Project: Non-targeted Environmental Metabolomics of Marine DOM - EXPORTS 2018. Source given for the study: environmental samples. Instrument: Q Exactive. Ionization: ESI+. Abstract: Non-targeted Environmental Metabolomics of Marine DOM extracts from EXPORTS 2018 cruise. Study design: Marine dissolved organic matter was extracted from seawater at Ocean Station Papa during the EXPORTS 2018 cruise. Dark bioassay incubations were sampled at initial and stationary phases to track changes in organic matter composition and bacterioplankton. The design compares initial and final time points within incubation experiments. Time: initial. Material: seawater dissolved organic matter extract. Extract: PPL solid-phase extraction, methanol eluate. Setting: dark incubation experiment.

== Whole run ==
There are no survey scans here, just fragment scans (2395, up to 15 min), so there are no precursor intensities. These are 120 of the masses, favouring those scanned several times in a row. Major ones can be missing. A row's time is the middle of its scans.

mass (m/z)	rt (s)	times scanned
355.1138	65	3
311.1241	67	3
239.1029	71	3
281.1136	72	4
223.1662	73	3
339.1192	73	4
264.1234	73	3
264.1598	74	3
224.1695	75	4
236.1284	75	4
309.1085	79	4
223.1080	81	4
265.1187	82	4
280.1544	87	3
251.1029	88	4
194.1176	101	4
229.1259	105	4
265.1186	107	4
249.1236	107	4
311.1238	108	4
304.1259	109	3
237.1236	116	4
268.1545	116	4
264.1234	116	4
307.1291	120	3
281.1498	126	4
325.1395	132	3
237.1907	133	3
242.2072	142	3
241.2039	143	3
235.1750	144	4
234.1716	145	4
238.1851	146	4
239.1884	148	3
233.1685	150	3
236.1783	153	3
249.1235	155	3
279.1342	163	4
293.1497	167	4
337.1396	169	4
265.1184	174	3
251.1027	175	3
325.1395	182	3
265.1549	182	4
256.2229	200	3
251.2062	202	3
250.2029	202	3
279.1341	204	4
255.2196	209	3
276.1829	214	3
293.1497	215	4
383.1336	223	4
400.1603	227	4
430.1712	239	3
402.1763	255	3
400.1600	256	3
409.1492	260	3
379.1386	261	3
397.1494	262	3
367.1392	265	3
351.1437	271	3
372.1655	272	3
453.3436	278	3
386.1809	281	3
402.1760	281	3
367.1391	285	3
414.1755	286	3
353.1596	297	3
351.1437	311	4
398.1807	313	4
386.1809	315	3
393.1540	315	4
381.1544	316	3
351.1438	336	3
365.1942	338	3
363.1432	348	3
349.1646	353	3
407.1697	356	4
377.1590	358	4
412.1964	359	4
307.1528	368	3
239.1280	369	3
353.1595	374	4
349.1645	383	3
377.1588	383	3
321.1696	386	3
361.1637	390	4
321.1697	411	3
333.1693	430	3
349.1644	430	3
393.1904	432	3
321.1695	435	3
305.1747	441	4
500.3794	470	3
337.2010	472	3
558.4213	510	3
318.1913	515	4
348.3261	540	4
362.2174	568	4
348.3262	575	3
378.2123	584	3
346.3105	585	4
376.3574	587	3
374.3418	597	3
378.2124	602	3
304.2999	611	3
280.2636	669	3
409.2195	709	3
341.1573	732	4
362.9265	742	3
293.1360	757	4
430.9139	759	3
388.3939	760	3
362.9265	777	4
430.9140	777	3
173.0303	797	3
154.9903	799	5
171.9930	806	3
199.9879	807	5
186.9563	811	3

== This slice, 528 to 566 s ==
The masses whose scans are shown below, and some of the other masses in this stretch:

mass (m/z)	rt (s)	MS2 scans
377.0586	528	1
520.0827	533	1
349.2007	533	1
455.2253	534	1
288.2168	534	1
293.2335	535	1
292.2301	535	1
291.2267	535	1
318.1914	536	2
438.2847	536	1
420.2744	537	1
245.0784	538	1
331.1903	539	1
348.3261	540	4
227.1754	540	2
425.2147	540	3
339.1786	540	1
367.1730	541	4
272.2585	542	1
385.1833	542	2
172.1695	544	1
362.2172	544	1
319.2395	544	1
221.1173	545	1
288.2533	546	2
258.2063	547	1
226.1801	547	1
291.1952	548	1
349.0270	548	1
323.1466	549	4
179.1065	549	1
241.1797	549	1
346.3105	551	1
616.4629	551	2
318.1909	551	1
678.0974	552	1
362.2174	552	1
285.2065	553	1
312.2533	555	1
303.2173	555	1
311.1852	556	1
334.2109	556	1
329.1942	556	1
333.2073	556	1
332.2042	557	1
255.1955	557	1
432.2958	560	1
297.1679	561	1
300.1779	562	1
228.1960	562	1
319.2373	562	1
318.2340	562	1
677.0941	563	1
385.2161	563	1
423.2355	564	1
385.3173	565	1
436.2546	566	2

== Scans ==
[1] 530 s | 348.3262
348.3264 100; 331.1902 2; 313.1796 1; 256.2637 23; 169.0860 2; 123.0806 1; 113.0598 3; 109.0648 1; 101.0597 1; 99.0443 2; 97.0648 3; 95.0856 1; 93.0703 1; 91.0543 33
Ion C23H42NO+, likely [M]+ of C23H42NO; structure open. Class: Benzene and substituted derivatives.
Peak formulas, by exact mass: 91.0543 C7H7+; 97.0648 C6H9O+; 109.0648 C7H9O+; 256.2637 C16H34NO+ loss of C7H8; 348.3264 C23H42NO+ precursor

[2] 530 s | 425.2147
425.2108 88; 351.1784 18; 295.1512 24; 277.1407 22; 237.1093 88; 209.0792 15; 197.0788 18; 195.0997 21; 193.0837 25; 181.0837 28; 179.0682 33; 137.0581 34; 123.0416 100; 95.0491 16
Small ions: 95.0491 C6H7O+.

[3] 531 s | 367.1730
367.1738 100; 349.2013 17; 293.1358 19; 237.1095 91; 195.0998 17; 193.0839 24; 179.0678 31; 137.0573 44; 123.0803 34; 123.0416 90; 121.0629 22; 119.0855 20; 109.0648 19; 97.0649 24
Tentative composition C17H28NaO7+.
Peak formulas, by exact mass: 97.0649 C6H9O+; 109.0648 C7H9O+; 119.0855 C9H11+; 121.0629 C6H10NaO+; 123.0416 C5H8NaO2+; 137.0573 C6H10NaO2+; 179.0678 C8H12NaO3+; 193.0839 C9H14NaO3+; 195.0998 C9H16NaO3+; 237.1095 C11H18NaO4+; 293.1358 C14H22NaO5+ loss of C3H6O2; 367.1738 C17H28NaO7+ precursor

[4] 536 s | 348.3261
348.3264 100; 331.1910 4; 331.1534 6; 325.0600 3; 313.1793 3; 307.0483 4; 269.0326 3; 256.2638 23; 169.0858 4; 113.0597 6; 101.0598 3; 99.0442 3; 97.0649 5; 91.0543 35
Ion formula C23H42NO+; adduct and structure open.
Peak formulas, by exact mass: 91.0543 C7H7+; 97.0649 C6H9O+; 256.2638 C16H34NO+ loss of C7H8; 348.3264 C23H42NO+ precursor

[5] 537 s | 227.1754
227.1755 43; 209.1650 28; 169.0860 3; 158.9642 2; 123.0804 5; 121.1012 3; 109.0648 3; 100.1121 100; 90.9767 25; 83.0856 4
Ion formula C12H23N2O2+; adduct and structure open.
Peak formulas, by exact mass: 83.0856 C6H11+; 100.1121 C6H14N+; 209.1650 C12H21N2O+ loss of H2O; 227.1755 C12H23N2O2+ precursor

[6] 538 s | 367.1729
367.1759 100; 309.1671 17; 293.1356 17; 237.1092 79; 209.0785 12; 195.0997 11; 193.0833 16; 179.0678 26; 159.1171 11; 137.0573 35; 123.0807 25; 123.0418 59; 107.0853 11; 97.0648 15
Small ions: 159.1171 C12H15+, 107.0853 C8H11+, 97.0648 C6H9O+. Tentative formulas, best first: C17H28NaO7+, score 0.18.

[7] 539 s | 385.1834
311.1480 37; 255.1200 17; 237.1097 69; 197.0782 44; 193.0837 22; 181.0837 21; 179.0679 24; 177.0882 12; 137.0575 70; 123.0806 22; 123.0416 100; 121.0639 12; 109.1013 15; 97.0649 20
Tentative composition C17H30NaO8+.
Peak formulas, by exact mass: 97.0649 C6H9O+; 109.1013 C8H13+; 121.0639 C8H9O+; 123.0416 C5H8NaO2+; 137.0575 C6H10NaO2+; 177.0882 C9H14NaO2+; 179.0679 C8H12NaO3+; 181.0837 C8H14NaO3+; 193.0837 C9H14NaO3+; 197.0782 C8H14NaO4+; 237.1097 C11H18NaO4+; 255.1200 C11H20NaO5+

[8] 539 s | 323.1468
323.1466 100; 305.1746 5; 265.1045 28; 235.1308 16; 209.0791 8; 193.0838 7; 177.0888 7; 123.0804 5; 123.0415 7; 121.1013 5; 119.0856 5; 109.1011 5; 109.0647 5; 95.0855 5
Ion C15H24NaO6+, likely [M+Na]+ of C15H24O6; structure open.
Peak formulas, by exact mass: 95.0855 C7H11+; 109.0647 C7H9O+; 109.1011 C8H13+; 119.0856 C9H11+; 121.1013 C9H13+; 123.0415 C5H8NaO2+; 177.0888 C9H14NaO2+; 193.0838 C9H14NaO3+; 209.0791 C9H14NaO4+; 235.1308 C12H20NaO3+ loss of C3H4O3; 265.1045 C12H18NaO5+ loss of C3H6O; 323.1466 C15H24NaO6+ precursor

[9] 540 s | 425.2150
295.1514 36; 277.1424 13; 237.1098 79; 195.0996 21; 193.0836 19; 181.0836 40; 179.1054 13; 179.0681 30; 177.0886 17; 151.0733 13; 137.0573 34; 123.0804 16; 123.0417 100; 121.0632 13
Ion C20H34NaO8+, likely [M+Na]+ of C20H34O8; structure open.
Peak formulas, by exact mass: 121.0632 C6H10NaO+; 123.0417 C5H8NaO2+; 137.0573 C6H10NaO2+; 151.0733 C7H12NaO2+; 177.0886 C9H14NaO2+; 179.0681 C8H12NaO3+; 181.0836 C8H14NaO3+; 193.0836 C9H14NaO3+; 195.0996 C9H16NaO3+; 237.1098 C11H18NaO4+; 295.1514 C14H24NaO5+

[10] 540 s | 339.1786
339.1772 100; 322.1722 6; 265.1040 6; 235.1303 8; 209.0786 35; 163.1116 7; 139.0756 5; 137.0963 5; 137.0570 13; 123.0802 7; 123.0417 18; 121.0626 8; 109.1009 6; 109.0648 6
Small ions: 163.1116 C11H15O+, 139.0756 C8H11O2+, 137.0963 C9H13O+, 109.1009 C8H13+, 109.0648 C7H9O+. Tentative formulas, best first: C16H28NaO6+, score 0.20.

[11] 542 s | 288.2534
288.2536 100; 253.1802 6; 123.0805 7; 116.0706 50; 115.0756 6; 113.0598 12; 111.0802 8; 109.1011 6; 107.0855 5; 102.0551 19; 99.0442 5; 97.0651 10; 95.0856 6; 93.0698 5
Ion C16H34NO3+, likely [M+H]+ of C16H33NO3; structure open.
Peak formulas, by exact mass: 93.0698 C7H9+; 95.0856 C7H11+; 97.0651 C6H9O+; 99.0442 C5H7O2+; 102.0551 C4H8NO2+; 107.0855 C8H11+; 109.1011 C8H13+; 111.0802 C7H11O+; 113.0598 C6H9O2+; 115.0756 C6H11O2+; 116.0706 C5H10NO2+; 288.2536 C16H34NO3+ precursor
Candidates for C16H33NO3 [M+H]+, with the chance of each: 2-(dodecylamino)-3-hydroxybutanoic acid, CCCCCCCCCCCCNC(C(=O)O)C(C)O (40%); CCCCCCCCCCCCCNC(CO)C(=O)O (4%); not listed (56%)

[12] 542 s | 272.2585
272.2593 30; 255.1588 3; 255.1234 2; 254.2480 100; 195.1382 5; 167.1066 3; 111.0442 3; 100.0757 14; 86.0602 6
Ion C16H34NO2+, likely [M+H]+ of C16H33NO2; structure open.
Peak formulas, by exact mass: 86.0602 C4H8NO+; 100.0757 C5H10NO+; 254.2480 C16H32NO+ loss of H2O; 272.2593 C16H34NO2+ precursor

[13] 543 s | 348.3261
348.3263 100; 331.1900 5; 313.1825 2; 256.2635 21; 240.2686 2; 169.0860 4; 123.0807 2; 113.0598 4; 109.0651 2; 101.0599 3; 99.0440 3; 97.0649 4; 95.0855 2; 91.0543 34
Ion formula C23H42NO+; adduct and structure open. Class: Benzene and substituted derivatives.
Peak formulas, by exact mass: 91.0543 C7H7+; 95.0855 C7H11+; 97.0649 C6H9O+; 109.0651 C7H9O+; 240.2686 C16H34N+; 256.2635 C16H34NO+ loss of C7H8; 348.3263 C23H42NO+ precursor

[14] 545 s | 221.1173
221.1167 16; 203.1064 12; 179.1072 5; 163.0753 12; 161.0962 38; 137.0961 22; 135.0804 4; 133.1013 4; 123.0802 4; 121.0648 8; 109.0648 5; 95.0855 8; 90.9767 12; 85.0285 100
Ion formula C13H17O3+; adduct and structure open.
Peak formulas, by exact mass: 85.0285 C4H5O2+; 95.0855 C7H11+; 109.0648 C7H9O+; 121.0648 C8H9O+; 133.1013 C10H13+ loss of C3H4O3; 135.0804 C9H11O+ loss of C4H6O2; 137.0961 C9H13O+ loss of C4H4O2; 161.0962 C11H13O+ loss of C2H4O2; 163.0753 C10H11O2+ loss of C3H6O; 179.1072 C11H15O2+ loss of C2H2O; 203.1064 C13H15O2+ loss of H2O; 221.1167 C13H17O3+ precursor

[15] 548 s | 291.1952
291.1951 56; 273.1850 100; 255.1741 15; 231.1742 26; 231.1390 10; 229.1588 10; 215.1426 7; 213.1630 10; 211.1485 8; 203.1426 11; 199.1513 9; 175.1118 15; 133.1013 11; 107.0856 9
Ion C18H27O3+, likely [M+H]+ of C18H26O3; structure open.
Peak formulas, by exact mass: 107.0856 C8H11+; 133.1013 C10H13+; 175.1118 C12H15O+; 203.1426 C14H19O+ loss of C4H8O2; 211.1485 C16H19+; 213.1630 C16H21+ loss of C2H6O3; 215.1426 C15H19O+ loss of C3H8O2; 229.1588 C16H21O+ loss of C2H6O2; 231.1390 C15H19O2+ loss of C3H8O; 231.1742 C16H23O+ loss of C2H4O2; 255.1741 C18H23O+ loss of 2 H2O; 273.1850 C18H25O2+ loss of H2O; 291.1951 C18H27O3+ precursor

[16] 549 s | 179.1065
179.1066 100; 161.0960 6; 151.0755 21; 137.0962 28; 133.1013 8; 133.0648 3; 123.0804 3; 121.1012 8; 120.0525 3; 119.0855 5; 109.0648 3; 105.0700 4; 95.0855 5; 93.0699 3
Ion formula C11H15O2+; adduct and structure open. Class: Organooxygen compounds.
Peak formulas, by exact mass: 93.0699 C7H9+ loss of C4H6O2; 95.0855 C7H11+ loss of C4H4O2; 105.0700 C8H9+ loss of C3H6O2; 109.0648 C7H9O+ loss of C4H6O; 119.0855 C9H11+ loss of C2H4O2; 121.1012 C9H13+ loss of C2H2O2; 133.0648 C9H9O+ loss of C2H6O; 133.1013 C10H13+ loss of CH2O2; 137.0962 C9H13O+ loss of C2H2O; 151.0755 C9H11O2+ loss of C2H4; 161.0960 C11H13O+ loss of H2O; 179.1066 C11H15O2+ precursor

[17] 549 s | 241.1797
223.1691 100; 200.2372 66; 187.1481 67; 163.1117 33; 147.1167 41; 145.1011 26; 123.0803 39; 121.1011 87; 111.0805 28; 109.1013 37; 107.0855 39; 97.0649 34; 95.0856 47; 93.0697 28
Ion formula C14H25O3+; adduct and structure open.
Peak formulas, by exact mass: 93.0697 C7H9+; 95.0856 C7H11+; 97.0649 C6H9O+; 107.0855 C8H11+; 109.1013 C8H13+; 111.0805 C7H11O+; 121.1011 C9H13+; 145.1011 C11H13+; 147.1167 C11H15+; 163.1117 C11H15O+; 187.1481 C14H19+ loss of 3 H2O; 223.1691 C14H23O2+ loss of H2O

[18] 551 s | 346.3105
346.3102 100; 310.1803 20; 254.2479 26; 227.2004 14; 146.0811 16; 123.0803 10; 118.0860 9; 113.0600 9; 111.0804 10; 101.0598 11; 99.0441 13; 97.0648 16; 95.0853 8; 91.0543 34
Ion formula C23H40NO+; adduct and structure open.
Peak formulas, by exact mass: 91.0543 C7H7+; 95.0853 C7H11+; 97.0648 C6H9O+; 111.0804 C7H11O+; 254.2479 C16H32NO+ loss of C7H8; 346.3102 C23H40NO+ precursor

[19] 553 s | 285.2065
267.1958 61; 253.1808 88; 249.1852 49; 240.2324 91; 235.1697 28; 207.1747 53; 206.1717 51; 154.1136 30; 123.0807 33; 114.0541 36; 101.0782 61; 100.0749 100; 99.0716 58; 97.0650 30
Precursor loses H2O to 267.1958, CH4O to 253.1808, 2 H2O to 249.1852. Small ions: 97.0650 C6H9O+.

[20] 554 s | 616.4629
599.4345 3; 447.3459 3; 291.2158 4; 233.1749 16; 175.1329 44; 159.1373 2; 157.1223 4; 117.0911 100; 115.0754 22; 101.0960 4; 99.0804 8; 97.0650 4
[M+NH4]+ of C30H62O11: PPG (10), CC(O)COC(C)COC(C)COC(C)COC(C)COC(C)COC(C)COC(C)COC(C)COC(C)CO, or an isomer much like it. Class: Organooxygen compounds.
Peak formulas, by exact mass: 99.0804 C6H11O+; 101.0960 C6H13O+; 115.0754 C6H11O2+; 117.0911 C6H13O2+; 175.1329 C9H19O3+; 233.1749 C12H25O4+
Candidates for C30H62O11 [M+NH4]+, with the chance of each: PPG (10), CC(O)COC(C)COC(C)COC(C)COC(C)COC(C)COC(C)COC(C)COC(C)COC(C)CO (48%); CC(O)COC(C)COC(C)COC(C)COC(C)COCC(C)OCC(C)OCC(C)OCC(C)OCC(C)O (10%); not listed (42%)

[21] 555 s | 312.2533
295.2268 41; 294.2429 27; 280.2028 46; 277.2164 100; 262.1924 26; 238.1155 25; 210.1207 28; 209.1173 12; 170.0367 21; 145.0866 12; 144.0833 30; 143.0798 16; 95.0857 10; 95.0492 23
Ion formula C18H34NO3+; adduct and structure open.
Peak formulas, by exact mass: 95.0492 C6H7O+; 95.0857 C7H11+; 262.1924 C17H26O2+•; 277.2164 C18H29O2+ loss of H2O + NH3; 280.2028 C17H28O3+•; 294.2429 C18H32NO2+ loss of H2O; 295.2268 C18H31O3+ loss of NH3

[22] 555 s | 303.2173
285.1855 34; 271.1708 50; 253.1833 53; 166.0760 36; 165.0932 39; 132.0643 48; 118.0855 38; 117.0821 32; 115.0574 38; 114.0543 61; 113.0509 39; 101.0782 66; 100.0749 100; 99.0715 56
Unassigned.

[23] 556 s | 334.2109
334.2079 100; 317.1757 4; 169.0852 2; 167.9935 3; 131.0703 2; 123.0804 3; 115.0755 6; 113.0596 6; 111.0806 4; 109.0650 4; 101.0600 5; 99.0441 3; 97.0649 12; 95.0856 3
Tentative composition C20H29O4+. What was isolated is the M+1 isotope of that ion.

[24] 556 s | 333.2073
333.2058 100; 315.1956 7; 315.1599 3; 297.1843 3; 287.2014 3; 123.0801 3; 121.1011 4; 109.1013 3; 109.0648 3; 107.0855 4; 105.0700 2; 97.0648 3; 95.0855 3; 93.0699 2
Ion formula C20H29O4+; adduct and structure open.
Peak formulas, by exact mass: 93.0699 C7H9+; 95.0855 C7H11+; 97.0648 C6H9O+; 105.0700 C8H9+; 107.0855 C8H11+; 109.0648 C7H9O+; 109.1013 C8H13+; 121.1011 C9H13+; 287.2014 C19H27O2+ loss of CH2O2; 297.1843 C20H25O2+ loss of 2 H2O; 315.1956 C20H27O3+ loss of H2O; 333.2058 C20H29O4+ precursor

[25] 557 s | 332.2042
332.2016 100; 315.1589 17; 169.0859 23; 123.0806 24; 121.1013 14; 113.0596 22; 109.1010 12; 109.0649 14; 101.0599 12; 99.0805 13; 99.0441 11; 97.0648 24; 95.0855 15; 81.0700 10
Small ions: 121.1013 C9H13+, 113.0596 C6H9O2+, 109.1010 C8H13+, 109.0649 C7H9O+, 101.0599 C5H9O2+, 99.0805 C6H11O+, 99.0441 C5H7O2+, 97.0648 C6H9O+, 95.0855 C7H11+, 81.0700 C6H9+.

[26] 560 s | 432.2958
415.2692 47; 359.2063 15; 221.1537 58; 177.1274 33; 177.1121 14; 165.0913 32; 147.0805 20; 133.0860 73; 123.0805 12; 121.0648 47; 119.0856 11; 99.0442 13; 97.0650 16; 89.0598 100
Ion C22H42NO7+, likely [M+NH4]+ of C22H38O7; structure open.
Peak formulas, by exact mass: 89.0598 C4H9O2+; 97.0650 C6H9O+; 99.0442 C5H7O2+; 119.0856 C9H11+; 121.0648 C8H9O+; 133.0860 C6H13O3+; 147.0805 C10H11O+; 165.0913 C10H13O2+; 177.1121 C8H17O4+; 177.1274 C12H17O+; 221.1537 C14H21O2+; 359.2063 C18H31O7+ loss of C4H11N; 415.2692 C22H39O7+ loss of NH3
Candidates for C22H38O7 [M+NH4]+, with the chance of each: CC(C)(C)c1ccc(OCCOCCOCCOCCOCCOCCO)cc1 (in silico) (13%); not listed (87%)

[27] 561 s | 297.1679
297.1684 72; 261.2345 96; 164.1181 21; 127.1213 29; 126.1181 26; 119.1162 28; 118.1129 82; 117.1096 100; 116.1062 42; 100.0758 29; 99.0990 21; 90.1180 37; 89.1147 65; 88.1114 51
Small ions: 164.1181 C9H14N3+, 100.0758 C5H10NO+.

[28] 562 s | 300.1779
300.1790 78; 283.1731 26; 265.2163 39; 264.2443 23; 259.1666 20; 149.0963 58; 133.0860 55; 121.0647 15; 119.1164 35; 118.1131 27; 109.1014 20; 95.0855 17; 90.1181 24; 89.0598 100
Small ions: 133.0860 C6H13O3+, 109.1014 C8H13+, 95.0855 C7H11+, 89.0598 C4H9O2+.

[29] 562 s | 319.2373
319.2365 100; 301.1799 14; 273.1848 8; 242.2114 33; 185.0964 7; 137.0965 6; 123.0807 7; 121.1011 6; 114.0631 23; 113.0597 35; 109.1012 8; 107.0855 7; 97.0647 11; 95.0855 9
Small ions: 137.0965 C9H13O+, 121.1011 C9H13+, 113.0597 C6H9O2+, 109.1012 C8H13+, 107.0855 C8H11+, 97.0647 C6H9O+, 95.0855 C7H11+.

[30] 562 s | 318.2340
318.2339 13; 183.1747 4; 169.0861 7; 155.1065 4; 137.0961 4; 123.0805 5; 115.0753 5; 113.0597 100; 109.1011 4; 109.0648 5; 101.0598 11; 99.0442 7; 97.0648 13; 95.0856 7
Small ions: 113.0597 C6H9O2+, 109.0648 C7H9O+, 101.0598 C5H9O2+, 99.0442 C5H7O2+, 97.0648 C6H9O+, 95.0856 C7H11+.

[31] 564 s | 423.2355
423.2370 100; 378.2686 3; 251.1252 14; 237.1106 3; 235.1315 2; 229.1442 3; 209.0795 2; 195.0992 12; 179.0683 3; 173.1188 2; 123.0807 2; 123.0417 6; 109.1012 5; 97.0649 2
Ion C21H36NaO7+, likely [M+Na]+ of C21H36O7; structure open.
Peak formulas, by exact mass: 97.0649 C6H9O+; 109.1012 C8H13+; 123.0417 C5H8NaO2+; 179.0683 C8H12NaO3+; 195.0992 C9H16NaO3+; 209.0795 C9H14NaO4+; 229.1442 C12H21O4+; 235.1315 C12H20NaO3+; 237.1106 C11H18NaO4+; 251.1252 C12H20NaO4+; 423.2370 C21H36NaO7+ precursor

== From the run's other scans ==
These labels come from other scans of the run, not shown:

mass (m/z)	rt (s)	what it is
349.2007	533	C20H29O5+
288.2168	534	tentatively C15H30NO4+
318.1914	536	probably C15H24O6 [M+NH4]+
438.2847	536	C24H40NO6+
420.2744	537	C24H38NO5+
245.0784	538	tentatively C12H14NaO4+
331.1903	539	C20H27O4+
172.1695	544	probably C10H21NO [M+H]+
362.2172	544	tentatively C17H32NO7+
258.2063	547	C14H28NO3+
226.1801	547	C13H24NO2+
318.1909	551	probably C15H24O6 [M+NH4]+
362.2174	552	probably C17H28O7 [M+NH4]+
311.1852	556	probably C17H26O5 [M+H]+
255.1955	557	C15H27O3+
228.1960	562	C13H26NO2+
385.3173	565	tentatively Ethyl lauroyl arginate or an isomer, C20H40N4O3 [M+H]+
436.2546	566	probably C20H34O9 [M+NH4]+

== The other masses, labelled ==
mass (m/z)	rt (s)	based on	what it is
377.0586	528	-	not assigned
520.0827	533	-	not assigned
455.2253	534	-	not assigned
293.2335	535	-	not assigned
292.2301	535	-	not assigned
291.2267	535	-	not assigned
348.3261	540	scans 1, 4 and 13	probably C23H42NO [M]+
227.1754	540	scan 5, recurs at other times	C12H23N2O2+ (perhaps background, or a peak's tail)
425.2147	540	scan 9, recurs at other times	probably C20H34O8 [M+Na]+ (perhaps background, or a peak's tail)
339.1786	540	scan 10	not assigned
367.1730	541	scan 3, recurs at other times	tentatively C17H28NaO7+ (perhaps background, or a peak's tail)
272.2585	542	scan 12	probably C16H33NO2 [M+H]+
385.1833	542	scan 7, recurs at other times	tentatively C17H30NaO8+ (perhaps background, or a peak's tail)
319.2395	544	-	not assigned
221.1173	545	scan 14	C13H17O3+
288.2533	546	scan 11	probably C16H33NO3 [M+H]+
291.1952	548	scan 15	probably C18H26O3 [M+H]+
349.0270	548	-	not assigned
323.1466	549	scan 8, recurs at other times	probably C15H24O6 [M+Na]+ (perhaps background, or a peak's tail)
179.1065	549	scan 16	C11H15O2+
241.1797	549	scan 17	C14H25O3+
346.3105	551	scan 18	C23H40NO+
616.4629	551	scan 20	PPG (10) or an isomer, C30H62O11 [M+NH4]+, usually a lab contaminant
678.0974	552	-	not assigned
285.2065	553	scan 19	not assigned
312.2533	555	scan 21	C18H34NO3+
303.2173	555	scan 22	not assigned
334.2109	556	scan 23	perhaps an isotope peak of C20H29O4+
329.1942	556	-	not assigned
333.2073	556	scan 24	C20H29O4+
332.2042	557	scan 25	not assigned
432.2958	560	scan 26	probably C22H38O7 [M+NH4]+
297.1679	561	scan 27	not assigned
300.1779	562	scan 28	not assigned
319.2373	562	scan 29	not assigned
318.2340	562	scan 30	not assigned
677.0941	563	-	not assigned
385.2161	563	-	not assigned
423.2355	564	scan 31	probably C21H36O7 [M+Na]+